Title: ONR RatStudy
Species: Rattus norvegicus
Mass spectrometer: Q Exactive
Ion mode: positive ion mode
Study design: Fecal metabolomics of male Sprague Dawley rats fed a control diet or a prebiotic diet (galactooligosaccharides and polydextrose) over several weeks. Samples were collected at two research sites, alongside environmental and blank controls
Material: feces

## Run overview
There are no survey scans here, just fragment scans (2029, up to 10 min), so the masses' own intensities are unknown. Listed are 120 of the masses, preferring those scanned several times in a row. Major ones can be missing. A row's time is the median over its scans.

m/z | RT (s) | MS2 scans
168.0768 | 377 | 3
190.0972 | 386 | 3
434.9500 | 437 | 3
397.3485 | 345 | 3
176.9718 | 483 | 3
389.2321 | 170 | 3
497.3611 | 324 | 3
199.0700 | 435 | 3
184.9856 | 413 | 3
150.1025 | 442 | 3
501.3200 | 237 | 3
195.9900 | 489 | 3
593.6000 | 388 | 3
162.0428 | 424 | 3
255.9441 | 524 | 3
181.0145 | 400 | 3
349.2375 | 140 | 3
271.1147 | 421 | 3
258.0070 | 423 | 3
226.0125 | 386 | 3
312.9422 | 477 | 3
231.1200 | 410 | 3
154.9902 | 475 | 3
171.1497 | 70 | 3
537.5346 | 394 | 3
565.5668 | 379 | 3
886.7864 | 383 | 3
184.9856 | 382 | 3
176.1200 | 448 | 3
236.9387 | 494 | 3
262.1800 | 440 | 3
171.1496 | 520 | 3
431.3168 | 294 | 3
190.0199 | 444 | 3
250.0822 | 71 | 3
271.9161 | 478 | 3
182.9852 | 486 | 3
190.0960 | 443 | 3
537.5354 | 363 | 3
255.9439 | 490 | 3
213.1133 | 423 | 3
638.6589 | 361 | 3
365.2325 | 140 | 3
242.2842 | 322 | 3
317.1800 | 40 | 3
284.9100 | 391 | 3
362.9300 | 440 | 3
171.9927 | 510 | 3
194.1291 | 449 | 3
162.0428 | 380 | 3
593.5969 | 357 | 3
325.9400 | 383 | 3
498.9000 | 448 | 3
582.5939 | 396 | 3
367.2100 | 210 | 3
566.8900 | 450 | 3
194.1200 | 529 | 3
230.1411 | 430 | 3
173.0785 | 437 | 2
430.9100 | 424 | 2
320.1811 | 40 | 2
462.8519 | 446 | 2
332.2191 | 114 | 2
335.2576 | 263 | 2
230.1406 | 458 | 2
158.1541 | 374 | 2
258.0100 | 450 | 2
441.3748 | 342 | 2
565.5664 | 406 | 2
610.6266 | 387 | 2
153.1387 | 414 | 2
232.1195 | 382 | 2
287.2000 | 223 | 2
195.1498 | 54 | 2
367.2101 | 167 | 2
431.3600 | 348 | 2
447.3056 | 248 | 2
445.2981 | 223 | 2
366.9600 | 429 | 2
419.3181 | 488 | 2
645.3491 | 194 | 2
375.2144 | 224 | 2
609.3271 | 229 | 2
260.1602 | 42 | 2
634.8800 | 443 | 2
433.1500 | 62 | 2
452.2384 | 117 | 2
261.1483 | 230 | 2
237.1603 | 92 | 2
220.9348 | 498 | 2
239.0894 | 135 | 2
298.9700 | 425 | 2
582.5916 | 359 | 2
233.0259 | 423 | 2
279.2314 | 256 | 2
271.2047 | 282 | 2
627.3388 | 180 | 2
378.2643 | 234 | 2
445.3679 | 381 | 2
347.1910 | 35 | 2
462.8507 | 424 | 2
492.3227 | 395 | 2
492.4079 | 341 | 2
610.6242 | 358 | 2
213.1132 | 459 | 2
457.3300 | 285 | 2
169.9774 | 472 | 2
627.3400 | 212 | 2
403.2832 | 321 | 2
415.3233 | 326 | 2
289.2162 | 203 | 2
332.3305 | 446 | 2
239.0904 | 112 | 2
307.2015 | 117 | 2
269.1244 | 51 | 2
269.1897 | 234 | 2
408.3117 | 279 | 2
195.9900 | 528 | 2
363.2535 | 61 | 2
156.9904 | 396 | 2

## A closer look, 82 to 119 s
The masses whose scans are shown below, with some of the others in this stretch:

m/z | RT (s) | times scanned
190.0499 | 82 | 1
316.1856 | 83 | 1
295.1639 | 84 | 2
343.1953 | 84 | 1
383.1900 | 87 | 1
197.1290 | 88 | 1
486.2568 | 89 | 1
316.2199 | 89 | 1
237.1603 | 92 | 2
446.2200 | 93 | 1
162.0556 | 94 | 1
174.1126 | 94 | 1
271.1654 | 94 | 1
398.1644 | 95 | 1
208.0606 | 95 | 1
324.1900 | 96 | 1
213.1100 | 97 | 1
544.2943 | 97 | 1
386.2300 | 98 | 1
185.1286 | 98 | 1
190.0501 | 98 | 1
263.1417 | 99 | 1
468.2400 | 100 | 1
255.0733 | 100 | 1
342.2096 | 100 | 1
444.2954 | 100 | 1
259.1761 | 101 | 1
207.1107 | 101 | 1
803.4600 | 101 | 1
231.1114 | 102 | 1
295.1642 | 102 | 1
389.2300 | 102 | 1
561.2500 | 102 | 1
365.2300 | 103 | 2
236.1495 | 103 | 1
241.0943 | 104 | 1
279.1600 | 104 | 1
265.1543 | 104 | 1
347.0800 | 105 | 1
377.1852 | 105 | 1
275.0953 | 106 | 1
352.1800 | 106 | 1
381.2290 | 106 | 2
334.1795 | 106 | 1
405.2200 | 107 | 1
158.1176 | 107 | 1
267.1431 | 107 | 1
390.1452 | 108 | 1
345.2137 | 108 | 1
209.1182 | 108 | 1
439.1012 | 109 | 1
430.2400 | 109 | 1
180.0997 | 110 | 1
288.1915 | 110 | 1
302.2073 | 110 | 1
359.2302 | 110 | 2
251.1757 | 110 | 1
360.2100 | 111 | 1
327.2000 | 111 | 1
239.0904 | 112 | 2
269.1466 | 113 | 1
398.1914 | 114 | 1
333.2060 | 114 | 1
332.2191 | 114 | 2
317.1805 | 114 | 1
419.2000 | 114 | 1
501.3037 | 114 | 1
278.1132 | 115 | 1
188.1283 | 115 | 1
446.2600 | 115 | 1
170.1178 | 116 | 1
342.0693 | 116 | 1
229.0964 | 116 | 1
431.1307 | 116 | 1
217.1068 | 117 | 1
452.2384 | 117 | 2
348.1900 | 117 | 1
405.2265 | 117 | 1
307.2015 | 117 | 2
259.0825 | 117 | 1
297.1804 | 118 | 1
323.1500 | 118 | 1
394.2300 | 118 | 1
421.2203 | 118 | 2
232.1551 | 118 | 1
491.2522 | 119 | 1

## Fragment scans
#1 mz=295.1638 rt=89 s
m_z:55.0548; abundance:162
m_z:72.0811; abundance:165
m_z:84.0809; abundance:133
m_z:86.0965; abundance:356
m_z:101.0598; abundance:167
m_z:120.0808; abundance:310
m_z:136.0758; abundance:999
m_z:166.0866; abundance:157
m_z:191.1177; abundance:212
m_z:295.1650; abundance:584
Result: [M+H]+ of C15H22N2O4. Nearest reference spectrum H-Tyr-Leu-OH, CC(C)CC(NC(=O)C(N)Cc1ccc(O)cc1)C(=O)O; the fit is partial, so an isomer is as likely.
Assigned peaks:
72.0811: C4H10N+
84.0809: C5H10N+
86.0965: C5H12N+
120.0808: C8H10N+
136.0758: C8H10NO+
166.0866: C9H12NO2+
295.1650: precursor

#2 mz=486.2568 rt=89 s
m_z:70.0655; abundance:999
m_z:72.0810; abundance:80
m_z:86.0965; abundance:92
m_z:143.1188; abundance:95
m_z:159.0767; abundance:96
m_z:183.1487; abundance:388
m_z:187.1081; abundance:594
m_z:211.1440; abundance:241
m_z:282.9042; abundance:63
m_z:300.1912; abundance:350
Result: Ion C21H36N5O8+, likely [M+H]+ of C21H35N5O8; structure open. This scan alone may not settle the call. (p = 0.89).
Assigned peaks:
70.0655: C4H8N+
72.0810: C4H10N+
86.0965: C5H12N+
143.1188: C7H15N2O+
159.0767: C6H11N2O3+
183.1487: C10H19N2O+
187.1081: C8H15N2O3+
211.1440: C11H19N2O2+
300.1912: C14H26N3O4+

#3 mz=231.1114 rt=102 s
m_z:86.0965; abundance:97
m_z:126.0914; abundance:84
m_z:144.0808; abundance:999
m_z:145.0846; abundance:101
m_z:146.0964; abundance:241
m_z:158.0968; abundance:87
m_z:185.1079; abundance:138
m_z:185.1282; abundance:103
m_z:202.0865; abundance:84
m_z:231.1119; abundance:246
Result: Ion C13H15N2O2+, likely [M+H]+ of C13H14N2O2; structure open. (p = 0.96).
Possible structures for C13H14N2O2 [M+H]+ (probability):
8% CC1(C(=O)O)NCCc2c1[nH]c1ccccc21
5% CN1Cc2[nH]c3ccccc3c2CC1C(=O)O
5% Tetrahydroharman-3-carboxylic acid, CC1NC(C(=O)O)Cc2c1[nH]c1ccccc21
82% not listed
Assigned peaks:
126.0914: C7H12NO+
144.0808: C10H10N+ (loss of C3H5NO2)
146.0964: C10H12N+ (loss of C3H3NO2)
158.0968: C11H12N+ (loss of C2H3NO2)
185.1079: C12H13N2+ (loss of CH2O2)
202.0865: C12H12NO2+ (loss of CH3N)
231.1119: precursor

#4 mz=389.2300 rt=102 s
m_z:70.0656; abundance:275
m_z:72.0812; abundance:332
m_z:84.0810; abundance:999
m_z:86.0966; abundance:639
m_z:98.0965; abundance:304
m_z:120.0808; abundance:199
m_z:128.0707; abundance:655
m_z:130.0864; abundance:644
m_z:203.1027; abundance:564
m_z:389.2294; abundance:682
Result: Ion C18H33N2O7+, likely [M+H]+ of C18H32N2O7; structure open. (p = 0.93). Likely class: Carboxylic acids and derivatives.
Assigned peaks:
70.0656: C4H8N+
72.0812: C4H10N+
84.0810: C5H10N+
86.0966: C5H12N+
98.0965: C6H12N+
120.0808: C8H10N+
128.0707: C6H10NO2+
130.0864: C6H12NO2+
203.1027: C8H15N2O4+
389.2294: precursor

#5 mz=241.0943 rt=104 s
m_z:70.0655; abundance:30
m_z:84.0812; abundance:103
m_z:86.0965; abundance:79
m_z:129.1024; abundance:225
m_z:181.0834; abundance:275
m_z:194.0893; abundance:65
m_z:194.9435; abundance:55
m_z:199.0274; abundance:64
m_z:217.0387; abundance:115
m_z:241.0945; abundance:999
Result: Best ion formula, uncertain: C12H14N2NaO2+. Another ion of the same compound would help confirm this.

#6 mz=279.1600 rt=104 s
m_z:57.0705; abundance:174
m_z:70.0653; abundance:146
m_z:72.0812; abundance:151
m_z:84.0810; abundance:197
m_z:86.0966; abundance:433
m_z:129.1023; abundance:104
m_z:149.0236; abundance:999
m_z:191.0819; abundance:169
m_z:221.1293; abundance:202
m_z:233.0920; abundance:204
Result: Small ions: 86.0966 C5H12N+, 84.0810 C5H10N+, 72.0812 C4H10N+, 70.0653 C4H8N+, 57.0705 C4H9+. Possible markers: 86.0966 (leucine or isoleucine immonium), 84.0810 (lysine or pipecolate immonium).

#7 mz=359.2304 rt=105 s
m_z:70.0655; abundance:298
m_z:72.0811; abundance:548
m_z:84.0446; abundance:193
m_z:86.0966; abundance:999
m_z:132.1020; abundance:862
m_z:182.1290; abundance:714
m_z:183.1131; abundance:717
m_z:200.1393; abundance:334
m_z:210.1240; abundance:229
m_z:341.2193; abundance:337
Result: Ion C16H31N4O5+, likely [M+H]+ of C16H30N4O5; structure open. (p = 0.97).
Possible structures for C16H30N4O5 [M+H]+ (probability):
16% Gln-Val-Leu, CC(C)CC(NC(=O)C(NC(=O)C(N)CCC(N)=O)C(C)C)C(=O)O
84% not listed
Assigned peaks:
70.0655: C4H8N+
72.0811: C4H10N+
84.0446: C4H6NO+
86.0966: C5H12N+
132.1020: C6H14NO2+
182.1290: C9H16N3O+
183.1131: C9H15N2O2+
200.1393: C9H18N3O2+
210.1240: C10H16N3O2+
341.2193: C16H29N4O4+ (loss of H2O)

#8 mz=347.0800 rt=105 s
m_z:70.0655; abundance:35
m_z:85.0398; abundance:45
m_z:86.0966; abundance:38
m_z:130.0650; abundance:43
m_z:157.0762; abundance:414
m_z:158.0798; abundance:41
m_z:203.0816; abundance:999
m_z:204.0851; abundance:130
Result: Candidate ion formulas, none certain: C15H15N4O4S+, score 0.37.

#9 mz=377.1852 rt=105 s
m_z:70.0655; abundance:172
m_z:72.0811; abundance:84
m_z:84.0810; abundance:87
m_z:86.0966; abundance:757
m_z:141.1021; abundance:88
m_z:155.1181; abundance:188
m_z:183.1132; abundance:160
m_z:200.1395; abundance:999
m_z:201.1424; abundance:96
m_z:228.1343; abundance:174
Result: Tentatively Ile-Asn-Met, CCC(C)C(N)C(=O)NC(CC(N)=O)C(=O)NC(CCSC)C(=O)O or a related isomer (C15H28N4O5S, [M+H]+). (p = 0.52). Likely class: Polypeptides.
Assigned peaks:
70.0655: C4H8N+
72.0811: C4H10N+
84.0810: C5H10N+
86.0966: C5H12N+
141.1021: C7H13N2O+
155.1181: C8H15N2O+
183.1132: C9H15N2O2+
200.1395: C9H18N3O2+
228.1343: C10H18N3O3+

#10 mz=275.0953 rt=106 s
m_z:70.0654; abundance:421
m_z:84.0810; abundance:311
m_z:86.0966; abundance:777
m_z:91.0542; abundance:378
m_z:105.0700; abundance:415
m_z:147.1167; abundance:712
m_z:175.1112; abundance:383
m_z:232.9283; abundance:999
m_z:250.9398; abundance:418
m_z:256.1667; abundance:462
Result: Small ions: 147.1167 C11H15+, 105.0700 C8H9+, 91.0542 C7H7+, 84.0810 C5H10N+, 70.0654 C4H8N+. Possible markers: 91.0542 (benzyl or tropylium), 84.0810 (lysine or pipecolate immonium), 70.0654 (proline immonium).

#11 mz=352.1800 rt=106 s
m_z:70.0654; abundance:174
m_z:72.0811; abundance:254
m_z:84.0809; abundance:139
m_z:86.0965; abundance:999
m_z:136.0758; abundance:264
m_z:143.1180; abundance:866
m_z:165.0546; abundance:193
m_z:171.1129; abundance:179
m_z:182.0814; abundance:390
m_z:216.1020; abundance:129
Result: Small ions: 86.0965 C5H12N+, 84.0809 C5H10N+, 72.0811 C4H10N+, 70.0654 C4H8N+. Possible markers: 86.0965 (leucine or isoleucine immonium), 70.0654 (proline immonium).

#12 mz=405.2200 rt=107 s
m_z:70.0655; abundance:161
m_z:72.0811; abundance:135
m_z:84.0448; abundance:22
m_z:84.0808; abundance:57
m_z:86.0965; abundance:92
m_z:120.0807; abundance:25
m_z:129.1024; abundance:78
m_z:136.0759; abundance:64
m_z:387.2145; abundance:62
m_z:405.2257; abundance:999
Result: Small ions: 120.0807 C8H10N+, 86.0965 C5H12N+, 84.0808 C5H10N+, 84.0448 C4H6NO+, 72.0811 C4H10N+, 70.0655 C4H8N+. Possible markers: 120.0807 (phenylalanine immonium), 86.0965 (leucine or isoleucine immonium), 84.0808 (lysine or pipecolate immonium).

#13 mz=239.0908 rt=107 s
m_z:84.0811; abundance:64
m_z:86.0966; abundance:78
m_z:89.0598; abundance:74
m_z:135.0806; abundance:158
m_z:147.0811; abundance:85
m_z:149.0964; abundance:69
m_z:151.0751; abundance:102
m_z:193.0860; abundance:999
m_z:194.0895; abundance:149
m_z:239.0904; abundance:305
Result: Ion C12H15O5+, likely [M+H]+ of C12H14O5; structure open. This scan alone may not settle the call. (p = 0.79).
Assigned peaks:
89.0598: C4H9O2+
135.0806: C9H11O+
147.0811: C10H11O+ (loss of C2H4O4)
149.0964: C10H13O+ (loss of C2H2O4)
151.0751: C9H11O2+ (loss of C3H4O3)
193.0860: C11H13O3+ (loss of CH2O2)
239.0904: precursor

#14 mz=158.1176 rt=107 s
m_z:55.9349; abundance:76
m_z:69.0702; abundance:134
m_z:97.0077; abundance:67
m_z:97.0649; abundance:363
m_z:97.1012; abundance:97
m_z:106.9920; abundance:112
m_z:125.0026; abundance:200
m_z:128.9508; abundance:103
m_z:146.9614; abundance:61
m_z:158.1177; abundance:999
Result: Composition C8H16NO2+; not identified further. This scan alone may not settle the call.

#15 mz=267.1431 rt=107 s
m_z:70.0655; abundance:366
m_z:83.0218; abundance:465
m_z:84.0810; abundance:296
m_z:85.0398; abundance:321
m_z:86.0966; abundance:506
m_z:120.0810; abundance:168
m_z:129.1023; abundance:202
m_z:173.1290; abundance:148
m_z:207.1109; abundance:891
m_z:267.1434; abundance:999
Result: Small ions: 86.0966 C5H12N+, 85.0398 C3H5N2O+, 84.0810 C5H10N+, 70.0655 C4H8N+. Possible markers: 86.0966 (leucine or isoleucine immonium), 84.0810 (lysine or pipecolate immonium), 70.0655 (proline immonium).

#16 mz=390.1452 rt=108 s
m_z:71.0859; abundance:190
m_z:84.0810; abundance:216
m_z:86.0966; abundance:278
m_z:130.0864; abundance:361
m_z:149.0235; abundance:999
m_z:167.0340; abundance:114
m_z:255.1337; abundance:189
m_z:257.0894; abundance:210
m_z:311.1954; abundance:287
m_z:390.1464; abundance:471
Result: Small ions: 86.0966 C5H12N+, 84.0810 C5H10N+, 71.0859 C5H11+. Possible markers: 86.0966 (leucine or isoleucine immonium), 84.0810 (lysine or pipecolate immonium).

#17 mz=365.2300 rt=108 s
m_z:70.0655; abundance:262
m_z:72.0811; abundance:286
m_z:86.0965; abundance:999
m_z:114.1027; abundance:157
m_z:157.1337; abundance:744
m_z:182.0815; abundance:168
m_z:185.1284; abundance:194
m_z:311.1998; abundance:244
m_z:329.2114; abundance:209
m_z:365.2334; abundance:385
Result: Neutral losses: 3 H2O to 311.1998. Small ions: 86.0965 C5H12N+, 72.0811 C4H10N+, 70.0655 C4H8N+. Possible markers: 86.0965 (leucine or isoleucine immonium), 70.0655 (proline immonium).

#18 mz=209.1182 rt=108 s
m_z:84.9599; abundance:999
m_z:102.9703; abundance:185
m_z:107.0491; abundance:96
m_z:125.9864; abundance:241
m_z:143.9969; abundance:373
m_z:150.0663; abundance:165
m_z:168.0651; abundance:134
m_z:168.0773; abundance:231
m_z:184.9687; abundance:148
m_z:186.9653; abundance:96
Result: Composition C12H17O3+; not identified further. Some main peaks are unassigned, so the spectrum may be mixed.

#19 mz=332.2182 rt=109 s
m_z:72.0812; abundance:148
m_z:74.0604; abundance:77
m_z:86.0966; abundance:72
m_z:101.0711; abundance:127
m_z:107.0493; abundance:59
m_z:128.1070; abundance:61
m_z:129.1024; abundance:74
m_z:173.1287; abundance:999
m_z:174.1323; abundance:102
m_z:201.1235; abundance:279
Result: Ion C15H30N3O5+, likely [M+H]+ of C15H29N3O5; structure open. (p = 0.96).
Possible structures for C15H29N3O5 [M+H]+ (probability):
20% Thr-Val-Leu, CC(C)CC(NC(=O)C(NC(=O)C(N)C(C)O)C(C)C)C(=O)O
14% Thr-Val-Ile, CCC(C)C(NC(=O)C(NC(=O)C(N)C(C)O)C(C)C)C(=O)O
66% not listed
Assigned peaks:
72.0812: C4H10N+
74.0604: C3H8NO+
86.0966: C5H12N+
101.0711: C4H9N2O+
107.0493: C7H7O+
128.1070: C7H14NO+
129.1024: C6H13N2O+
173.1287: C8H17N2O2+
201.1235: C9H17N2O3+

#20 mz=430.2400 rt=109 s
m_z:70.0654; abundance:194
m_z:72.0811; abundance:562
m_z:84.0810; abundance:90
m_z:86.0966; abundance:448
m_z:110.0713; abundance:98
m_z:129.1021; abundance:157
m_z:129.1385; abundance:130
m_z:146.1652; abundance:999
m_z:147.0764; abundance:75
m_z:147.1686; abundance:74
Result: Small ions: 146.1652 C7H20N3+, 129.1385 C7H17N2+, 86.0966 C5H12N+, 84.0810 C5H10N+, 72.0811 C4H10N+, 70.0654 C4H8N+. Possible markers: 86.0966 (leucine or isoleucine immonium), 70.0654 (proline immonium).

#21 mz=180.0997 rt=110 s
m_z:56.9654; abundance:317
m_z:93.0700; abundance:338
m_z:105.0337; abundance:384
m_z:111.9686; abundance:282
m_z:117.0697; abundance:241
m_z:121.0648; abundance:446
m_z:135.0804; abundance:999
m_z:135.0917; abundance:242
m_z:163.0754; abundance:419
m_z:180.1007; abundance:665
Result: Not annotated.

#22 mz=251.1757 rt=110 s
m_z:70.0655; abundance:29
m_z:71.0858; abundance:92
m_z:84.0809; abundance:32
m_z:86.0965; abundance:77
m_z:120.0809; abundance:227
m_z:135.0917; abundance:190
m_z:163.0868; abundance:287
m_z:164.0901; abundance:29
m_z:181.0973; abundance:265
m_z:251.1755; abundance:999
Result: Ion C14H23N2O2+, likely [M+H]+ of C14H22N2O2; structure open. (p = 0.83).
Assigned peaks:
70.0655: C4H8N+
71.0858: C5H11+
84.0809: C5H10N+
86.0965: C5H12N+
120.0809: C8H10N+
135.0917: C8H11N2+
163.0868: C9H11N2O+ (loss of C5H12O)
181.0973: C9H13N2O2+ (loss of C5H10)
251.1755: precursor

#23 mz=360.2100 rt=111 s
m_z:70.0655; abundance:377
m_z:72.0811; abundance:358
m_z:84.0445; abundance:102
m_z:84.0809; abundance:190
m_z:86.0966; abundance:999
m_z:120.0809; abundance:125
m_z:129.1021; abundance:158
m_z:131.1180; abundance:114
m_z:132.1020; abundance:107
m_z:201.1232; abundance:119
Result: Best ion formula, uncertain: C16H30N3O6+. This scan alone may not settle the call. (p = 0.60).
Possible structures for C16H29N3O6 [M+H]+ (probability):
19% Glu-Val-Leu, CC(C)CC(NC(=O)C(NC(=O)C(N)CCC(=O)O)C(C)C)C(=O)O
3% Glu-Val-Ile, CCC(C)C(NC(=O)C(NC(=O)C(N)CCC(=O)O)C(C)C)C(=O)O
78% not listed
Assigned peaks:
70.0655: C4H8N+
72.0811: C4H10N+
84.0445: C4H6NO+
84.0809: C5H10N+
86.0966: C5H12N+
120.0809: C8H10N+
129.1021: C6H13N2O+
131.1180: C6H15N2O+
132.1020: C6H14NO2+
201.1232: C9H17N2O3+

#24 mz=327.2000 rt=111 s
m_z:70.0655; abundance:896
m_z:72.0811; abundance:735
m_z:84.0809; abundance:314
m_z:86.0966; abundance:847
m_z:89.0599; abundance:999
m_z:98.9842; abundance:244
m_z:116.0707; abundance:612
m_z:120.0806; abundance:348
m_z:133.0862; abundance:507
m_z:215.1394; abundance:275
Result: Small ions: 120.0806 C8H10N+, 116.0707 C5H10NO2+, 89.0599 C4H9O2+, 86.0966 C5H12N+, 84.0809 C5H10N+, 72.0811 C4H10N+, 70.0655 C4H8N+. Possible markers: 120.0806 (phenylalanine immonium), 89.0599 (polyethylene glycol unit), 86.0966 (leucine or isoleucine immonium).

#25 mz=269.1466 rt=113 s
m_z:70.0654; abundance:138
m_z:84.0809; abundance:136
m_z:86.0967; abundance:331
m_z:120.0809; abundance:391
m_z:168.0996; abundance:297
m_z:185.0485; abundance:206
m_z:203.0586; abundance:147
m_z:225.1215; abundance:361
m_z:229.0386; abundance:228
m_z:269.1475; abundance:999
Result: Ion C11H22N2NaO4+, likely [M+Na]+ of C11H22N2O4; structure open. Another ion of the same compound would help confirm this. (p = 0.83).
Assigned peaks:
70.0654: C4H8N+
84.0809: C5H10N+
86.0967: C5H12N+
120.0809: C8H10N+
168.0996: C7H15NNaO2+
225.1215: C9H18N2NaO3+ (loss of C2H4O)
269.1475: precursor

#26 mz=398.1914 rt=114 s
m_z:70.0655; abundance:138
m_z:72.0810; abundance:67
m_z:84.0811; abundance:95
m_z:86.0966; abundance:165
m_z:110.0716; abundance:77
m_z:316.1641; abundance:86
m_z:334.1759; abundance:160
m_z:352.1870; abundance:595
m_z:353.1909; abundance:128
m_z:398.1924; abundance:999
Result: Best ion formula, uncertain: C18H28N3O7+. (p = 0.72).
Assigned peaks:
70.0655: C4H8N+
72.0810: C4H10N+
84.0811: C5H10N+
86.0966: C5H12N+
110.0716: C5H8N3+
316.1641: C17H22N3O3+
334.1759: C17H24N3O4+ (loss of CH2O2 + H2O)
352.1870: C17H26N3O5+ (loss of CH2O2)
398.1924: precursor

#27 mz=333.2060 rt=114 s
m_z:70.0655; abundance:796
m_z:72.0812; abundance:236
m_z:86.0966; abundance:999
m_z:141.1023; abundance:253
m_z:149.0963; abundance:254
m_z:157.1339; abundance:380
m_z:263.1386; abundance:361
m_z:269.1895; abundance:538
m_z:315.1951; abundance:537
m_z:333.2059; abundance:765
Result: Neutral losses: H2O to 315.1951, CH2O2 + H2O to 269.1895. Small ions: 86.0966 C5H12N+, 72.0812 C4H10N+, 70.0655 C4H8N+. Possible markers: 86.0966 (leucine or isoleucine immonium), 70.0655 (proline immonium).

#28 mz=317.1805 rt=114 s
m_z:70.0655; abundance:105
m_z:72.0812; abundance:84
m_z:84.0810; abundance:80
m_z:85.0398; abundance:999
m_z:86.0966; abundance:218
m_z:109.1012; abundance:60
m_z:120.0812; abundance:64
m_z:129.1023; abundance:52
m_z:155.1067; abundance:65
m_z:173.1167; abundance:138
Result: Best ion formula, uncertain: C13H25N4O5+. (p = 0.54).
Assigned peaks:
70.0655: C4H8N+
72.0812: C4H10N+
84.0810: C5H10N+
85.0398: C3H5N2O+
86.0966: C5H12N+
109.1012: C8H13+
120.0812: C8H10N+
129.1023: C6H13N2O+
155.1067: C9H15O2+
173.1167: C9H17O3+

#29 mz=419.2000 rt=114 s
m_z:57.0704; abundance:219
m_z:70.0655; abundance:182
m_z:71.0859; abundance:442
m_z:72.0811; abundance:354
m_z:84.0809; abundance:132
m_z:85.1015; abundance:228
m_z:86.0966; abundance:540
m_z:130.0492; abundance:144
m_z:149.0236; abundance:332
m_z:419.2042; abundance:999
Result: Candidate ion formulas, none certain: C22H31N2O4S+, score 0.62; C18H31N2O9+, score 0.17. Top candidate: [M+H]+ of C22H30N2O4S. Assuming C22H31N2O4S+: assigned ions: 149.0236 C8H5O3+, 130.0492 C5H8NO3+, 86.0966 C5H12N+, 85.1015 C6H13+, 84.0809 C5H10N+, 72.0811 C4H10N+, 71.0859 C5H11+, 70.0655 C4H8N+, 57.0704 C4H9+.

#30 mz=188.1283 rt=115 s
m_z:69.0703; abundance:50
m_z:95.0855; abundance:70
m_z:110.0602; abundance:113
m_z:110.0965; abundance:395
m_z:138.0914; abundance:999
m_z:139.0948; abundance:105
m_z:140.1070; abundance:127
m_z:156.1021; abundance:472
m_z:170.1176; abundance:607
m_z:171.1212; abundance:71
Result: Ion C9H18NO3+, likely [M+H]+ of C9H17NO3; structure open. (p = 0.99).
Assigned peaks:
69.0703: C5H9+
95.0855: C7H11+ (loss of C2H7NO3)
110.0602: C6H8NO+
110.0965: C7H12N+ (loss of C2H6O3)
138.0914: C8H12NO+
140.1070: C8H14NO+ (loss of CH4O2)
156.1021: C8H14NO2+ (loss of CH4O)
170.1176: C9H16NO2+ (loss of H2O)

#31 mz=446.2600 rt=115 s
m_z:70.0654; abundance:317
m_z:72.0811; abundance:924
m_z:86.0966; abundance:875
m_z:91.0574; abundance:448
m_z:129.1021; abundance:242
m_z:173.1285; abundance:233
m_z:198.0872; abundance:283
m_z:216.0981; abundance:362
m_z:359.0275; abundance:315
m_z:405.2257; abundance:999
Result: Best ion formula, uncertain: C19H36N5O7+. This scan alone may not settle the call. (p = 0.82).
Assigned peaks:
70.0654: C4H8N+
72.0811: C4H10N+
86.0966: C5H12N+
129.1021: C6H13N2O+
173.1285: C8H17N2O2+
198.0872: C8H12N3O3+
216.0981: C8H14N3O4+

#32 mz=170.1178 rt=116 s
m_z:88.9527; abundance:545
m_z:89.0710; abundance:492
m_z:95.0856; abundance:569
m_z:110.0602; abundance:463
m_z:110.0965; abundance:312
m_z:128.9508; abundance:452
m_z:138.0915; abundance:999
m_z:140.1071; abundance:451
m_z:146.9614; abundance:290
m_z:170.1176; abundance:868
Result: Elutes with scan 30, and together they fit one molecule, C9H17NO3, as [M+H]+ there and [M+H-H2O]+ here. The ion is then C9H16NO2+.
Assigned peaks:
95.0856: C7H11+ (loss of C2H5NO2)
110.0602: C6H8NO+ (loss of C3H8O)
110.0965: C7H12N+ (loss of C2H4O2)
138.0915: C8H12NO+ (loss of CH4O)
140.1071: C8H14NO+ (loss of CH2O)
170.1176: precursor

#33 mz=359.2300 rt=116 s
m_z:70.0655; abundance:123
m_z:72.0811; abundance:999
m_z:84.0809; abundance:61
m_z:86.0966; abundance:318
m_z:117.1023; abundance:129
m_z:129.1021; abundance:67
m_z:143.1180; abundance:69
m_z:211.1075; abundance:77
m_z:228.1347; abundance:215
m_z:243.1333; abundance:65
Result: Ion C16H31N4O5+, likely [M+H]+ of C16H30N4O5; structure open. (p = 0.92).
Assigned peaks:
70.0655: C4H8N+
72.0811: C4H10N+
84.0809: C5H10N+
86.0966: C5H12N+
117.1023: C5H13N2O+
129.1021: C6H13N2O+
143.1180: C7H15N2O+
211.1075: C10H15N2O3+
228.1347: C10H18N3O3+
243.1333: C11H19N2O4+

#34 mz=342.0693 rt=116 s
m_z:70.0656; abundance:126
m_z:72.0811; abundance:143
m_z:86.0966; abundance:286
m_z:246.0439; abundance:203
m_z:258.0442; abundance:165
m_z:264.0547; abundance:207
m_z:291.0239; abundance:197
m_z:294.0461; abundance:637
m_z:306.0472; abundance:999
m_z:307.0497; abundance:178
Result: Neutral losses: 2 H2O to 306.0472. Small ions: 86.0966 C5H12N+, 72.0811 C4H10N+, 70.0656 C4H8N+. Possible markers: 86.0966 (leucine or isoleucine immonium).

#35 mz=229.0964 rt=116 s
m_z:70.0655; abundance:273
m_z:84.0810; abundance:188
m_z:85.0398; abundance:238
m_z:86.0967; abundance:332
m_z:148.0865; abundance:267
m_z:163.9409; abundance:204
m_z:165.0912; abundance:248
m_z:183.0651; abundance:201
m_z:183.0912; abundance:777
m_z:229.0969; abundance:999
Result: Best ion formula, uncertain: C13H13N2O2+. This scan alone may not settle the call.

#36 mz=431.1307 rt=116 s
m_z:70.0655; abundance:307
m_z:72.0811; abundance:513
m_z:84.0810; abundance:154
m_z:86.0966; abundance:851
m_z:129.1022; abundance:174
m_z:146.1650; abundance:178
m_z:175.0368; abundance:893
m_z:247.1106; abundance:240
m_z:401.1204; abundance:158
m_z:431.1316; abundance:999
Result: Neutral losses: CH2O to 401.1204. Small ions: 146.1650 C7H20N3+, 86.0966 C5H12N+, 84.0810 C5H10N+, 72.0811 C4H10N+, 70.0655 C4H8N+. Possible markers: 86.0966 (leucine or isoleucine immonium), 84.0810 (lysine or pipecolate immonium), 70.0655 (proline immonium).

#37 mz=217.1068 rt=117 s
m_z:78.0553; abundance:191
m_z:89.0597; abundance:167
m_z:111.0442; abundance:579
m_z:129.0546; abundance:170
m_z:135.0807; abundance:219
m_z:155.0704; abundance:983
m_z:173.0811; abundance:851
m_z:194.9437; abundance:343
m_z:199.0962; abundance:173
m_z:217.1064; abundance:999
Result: Best ion formula, uncertain: C9H14N4NaO+.

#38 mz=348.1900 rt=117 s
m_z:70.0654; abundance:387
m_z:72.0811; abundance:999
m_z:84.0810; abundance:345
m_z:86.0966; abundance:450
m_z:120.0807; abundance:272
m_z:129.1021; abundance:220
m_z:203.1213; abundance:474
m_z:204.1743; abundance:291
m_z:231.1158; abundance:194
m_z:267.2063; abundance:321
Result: Small ions: 120.0807 C8H10N+, 86.0966 C5H12N+, 84.0810 C5H10N+, 72.0811 C4H10N+, 70.0654 C4H8N+. Possible markers: 120.0807 (phenylalanine immonium), 86.0966 (leucine or isoleucine immonium), 84.0810 (lysine or pipecolate immonium).

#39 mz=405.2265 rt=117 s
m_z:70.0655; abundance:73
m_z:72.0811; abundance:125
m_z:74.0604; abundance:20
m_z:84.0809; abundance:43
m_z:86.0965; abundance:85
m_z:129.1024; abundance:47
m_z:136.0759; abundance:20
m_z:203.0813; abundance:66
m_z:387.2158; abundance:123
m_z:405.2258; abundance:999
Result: Candidate ion formulas, none certain: C24H29N4O2+, score 0.09. Neutral losses: H2O to 387.2158. Small ions: 86.0965 C5H12N+, 84.0809 C5H10N+, 74.0604 C3H8NO+, 72.0811 C4H10N+, 70.0655 C4H8N+. Possible markers: 86.0965 (leucine or isoleucine immonium), 84.0809 (lysine or pipecolate immonium), 70.0655 (proline immonium).

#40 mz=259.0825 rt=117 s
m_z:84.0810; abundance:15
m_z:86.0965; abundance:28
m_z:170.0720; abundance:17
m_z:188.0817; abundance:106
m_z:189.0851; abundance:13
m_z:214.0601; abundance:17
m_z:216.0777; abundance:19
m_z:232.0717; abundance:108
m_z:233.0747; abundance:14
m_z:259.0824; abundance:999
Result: Ion C12H11N4O3+, likely [M+H]+ of C12H10N4O3; structure open. (p = 0.84). Likely class: Pteridines and derivatives.
Possible structures for C12H10N4O3 [M+H]+ (probability):
17% 11-hydroxylumichrome, Cc1cc2nc3[nH]c(=O)[nH]c(=O)c3nc2cc1CO
4% 8-methoxy-7-methyl-1H-benzo[g]pteridine-2,4-dione, COc1cc2nc3[nH]c(=O)[nH]c(=O)c3nc2cc1C
3% 8-(hydroxymethyl)-7-methyl-1H-benzo[g]pteridine-2,4-dione, Cc1cc2nc3c(=O)[nH]c(=O)nc-3[nH]c2cc1CO (in silico)
76% not listed
Assigned peaks:
170.0720: C10H8N3+ (loss of C2H3NO3)
188.0817: C10H10N3O+ (loss of C2HNO2)
214.0601: C11H8N3O2+ (loss of CH3NO)
216.0777: C11H10N3O2+ (loss of HNCO)
232.0717: C11H10N3O3+ (loss of HCN)
259.0824: precursor

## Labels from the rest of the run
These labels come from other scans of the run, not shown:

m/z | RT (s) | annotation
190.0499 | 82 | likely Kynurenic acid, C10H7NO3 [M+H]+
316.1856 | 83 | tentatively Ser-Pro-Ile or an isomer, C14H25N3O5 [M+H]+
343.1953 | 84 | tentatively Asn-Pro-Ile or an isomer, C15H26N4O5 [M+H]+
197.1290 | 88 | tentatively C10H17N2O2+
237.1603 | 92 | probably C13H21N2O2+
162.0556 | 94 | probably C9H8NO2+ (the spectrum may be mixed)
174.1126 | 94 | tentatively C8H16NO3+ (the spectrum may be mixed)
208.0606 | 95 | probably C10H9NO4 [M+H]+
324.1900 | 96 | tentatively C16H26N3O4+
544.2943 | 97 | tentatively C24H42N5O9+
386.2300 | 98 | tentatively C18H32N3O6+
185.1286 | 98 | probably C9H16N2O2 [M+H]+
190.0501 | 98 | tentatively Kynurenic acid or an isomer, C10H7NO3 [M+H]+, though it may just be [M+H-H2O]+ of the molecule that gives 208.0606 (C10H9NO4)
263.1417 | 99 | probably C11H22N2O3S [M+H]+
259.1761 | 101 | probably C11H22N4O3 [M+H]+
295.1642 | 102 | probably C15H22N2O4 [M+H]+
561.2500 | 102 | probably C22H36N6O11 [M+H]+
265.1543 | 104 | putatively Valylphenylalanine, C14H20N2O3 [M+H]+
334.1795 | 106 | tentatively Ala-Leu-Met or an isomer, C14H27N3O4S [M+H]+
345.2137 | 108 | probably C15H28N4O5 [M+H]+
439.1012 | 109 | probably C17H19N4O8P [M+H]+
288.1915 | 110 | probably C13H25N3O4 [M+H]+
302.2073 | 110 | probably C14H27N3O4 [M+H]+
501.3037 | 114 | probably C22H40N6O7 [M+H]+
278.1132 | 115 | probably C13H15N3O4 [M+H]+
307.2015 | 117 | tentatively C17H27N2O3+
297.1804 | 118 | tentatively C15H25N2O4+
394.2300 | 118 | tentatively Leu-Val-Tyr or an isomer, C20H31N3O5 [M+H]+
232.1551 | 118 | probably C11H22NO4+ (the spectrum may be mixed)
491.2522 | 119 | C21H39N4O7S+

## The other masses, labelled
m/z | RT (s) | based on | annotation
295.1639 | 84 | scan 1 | tentatively H-Tyr-Leu-OH or an isomer, C15H22N2O4 [M+H]+
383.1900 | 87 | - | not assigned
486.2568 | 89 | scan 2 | probably C21H35N5O8 [M+H]+
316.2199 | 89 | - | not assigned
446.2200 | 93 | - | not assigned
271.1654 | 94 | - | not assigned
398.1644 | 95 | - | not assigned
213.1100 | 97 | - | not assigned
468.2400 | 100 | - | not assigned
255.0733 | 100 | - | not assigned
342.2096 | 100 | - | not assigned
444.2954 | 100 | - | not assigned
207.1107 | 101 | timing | probably [M+Na]+ of the molecule that gives 185.1286 (C9H16N2O2)
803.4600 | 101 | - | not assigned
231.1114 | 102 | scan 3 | probably C13H14N2O2 [M+H]+
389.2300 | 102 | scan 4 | probably C18H32N2O7 [M+H]+
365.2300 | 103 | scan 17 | not assigned
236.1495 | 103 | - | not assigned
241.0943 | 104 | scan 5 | tentatively C12H14N2NaO2+
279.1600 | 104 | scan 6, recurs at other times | not assigned (perhaps background, or a peak's tail)
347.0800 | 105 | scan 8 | not assigned
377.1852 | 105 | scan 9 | tentatively Ile-Asn-Met or an isomer, C15H28N4O5S [M+H]+
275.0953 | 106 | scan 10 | not assigned
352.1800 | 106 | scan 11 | not assigned
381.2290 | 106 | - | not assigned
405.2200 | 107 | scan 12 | not assigned
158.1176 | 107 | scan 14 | probably C8H16NO2+
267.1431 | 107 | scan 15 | not assigned
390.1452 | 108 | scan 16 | not assigned
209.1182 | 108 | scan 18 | probably C12H17O3+ (the spectrum may be mixed)
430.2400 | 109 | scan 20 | not assigned
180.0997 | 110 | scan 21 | not assigned
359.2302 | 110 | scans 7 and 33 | probably C16H30N4O5 [M+H]+
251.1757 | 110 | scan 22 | probably C14H22N2O2 [M+H]+
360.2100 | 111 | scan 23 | tentatively C16H30N3O6+
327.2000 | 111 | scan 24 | not assigned
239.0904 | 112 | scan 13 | probably C12H14O5 [M+H]+
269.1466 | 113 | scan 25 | probably C11H22N2O4 [M+Na]+
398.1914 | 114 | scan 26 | tentatively C18H28N3O7+
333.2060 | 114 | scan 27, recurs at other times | not assigned (perhaps background, or a peak's tail)
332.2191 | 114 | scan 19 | probably C15H29N3O5 [M+H]+
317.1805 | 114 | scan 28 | tentatively C13H25N4O5+
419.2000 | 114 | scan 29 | not assigned
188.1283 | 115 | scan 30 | probably C9H17NO3 [M+H]+
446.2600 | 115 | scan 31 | tentatively C19H36N5O7+
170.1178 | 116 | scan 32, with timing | probably [M+H-H2O]+ of the molecule that gives 188.1283 (C9H17NO3)
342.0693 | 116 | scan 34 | not assigned
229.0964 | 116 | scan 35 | tentatively C13H13N2O2+
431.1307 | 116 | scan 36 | not assigned
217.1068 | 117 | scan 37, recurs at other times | tentatively C9H14N4NaO+ (perhaps background, or a peak's tail)
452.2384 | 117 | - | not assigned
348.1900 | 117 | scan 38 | not assigned
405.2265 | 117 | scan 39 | not assigned
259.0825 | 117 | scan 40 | probably C12H10N4O3 [M+H]+
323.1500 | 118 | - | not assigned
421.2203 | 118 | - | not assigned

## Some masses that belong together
- At 98 s, 2 masses probably come from one molecule, C9H16N2O2: 185.1286 [M+H]+ and 207.1107 [M+Na]+.
- At 115 s, 2 masses probably come from one molecule, C9H17NO3: 188.1283 [M+H]+ and 170.1178 [M+H-H2O]+.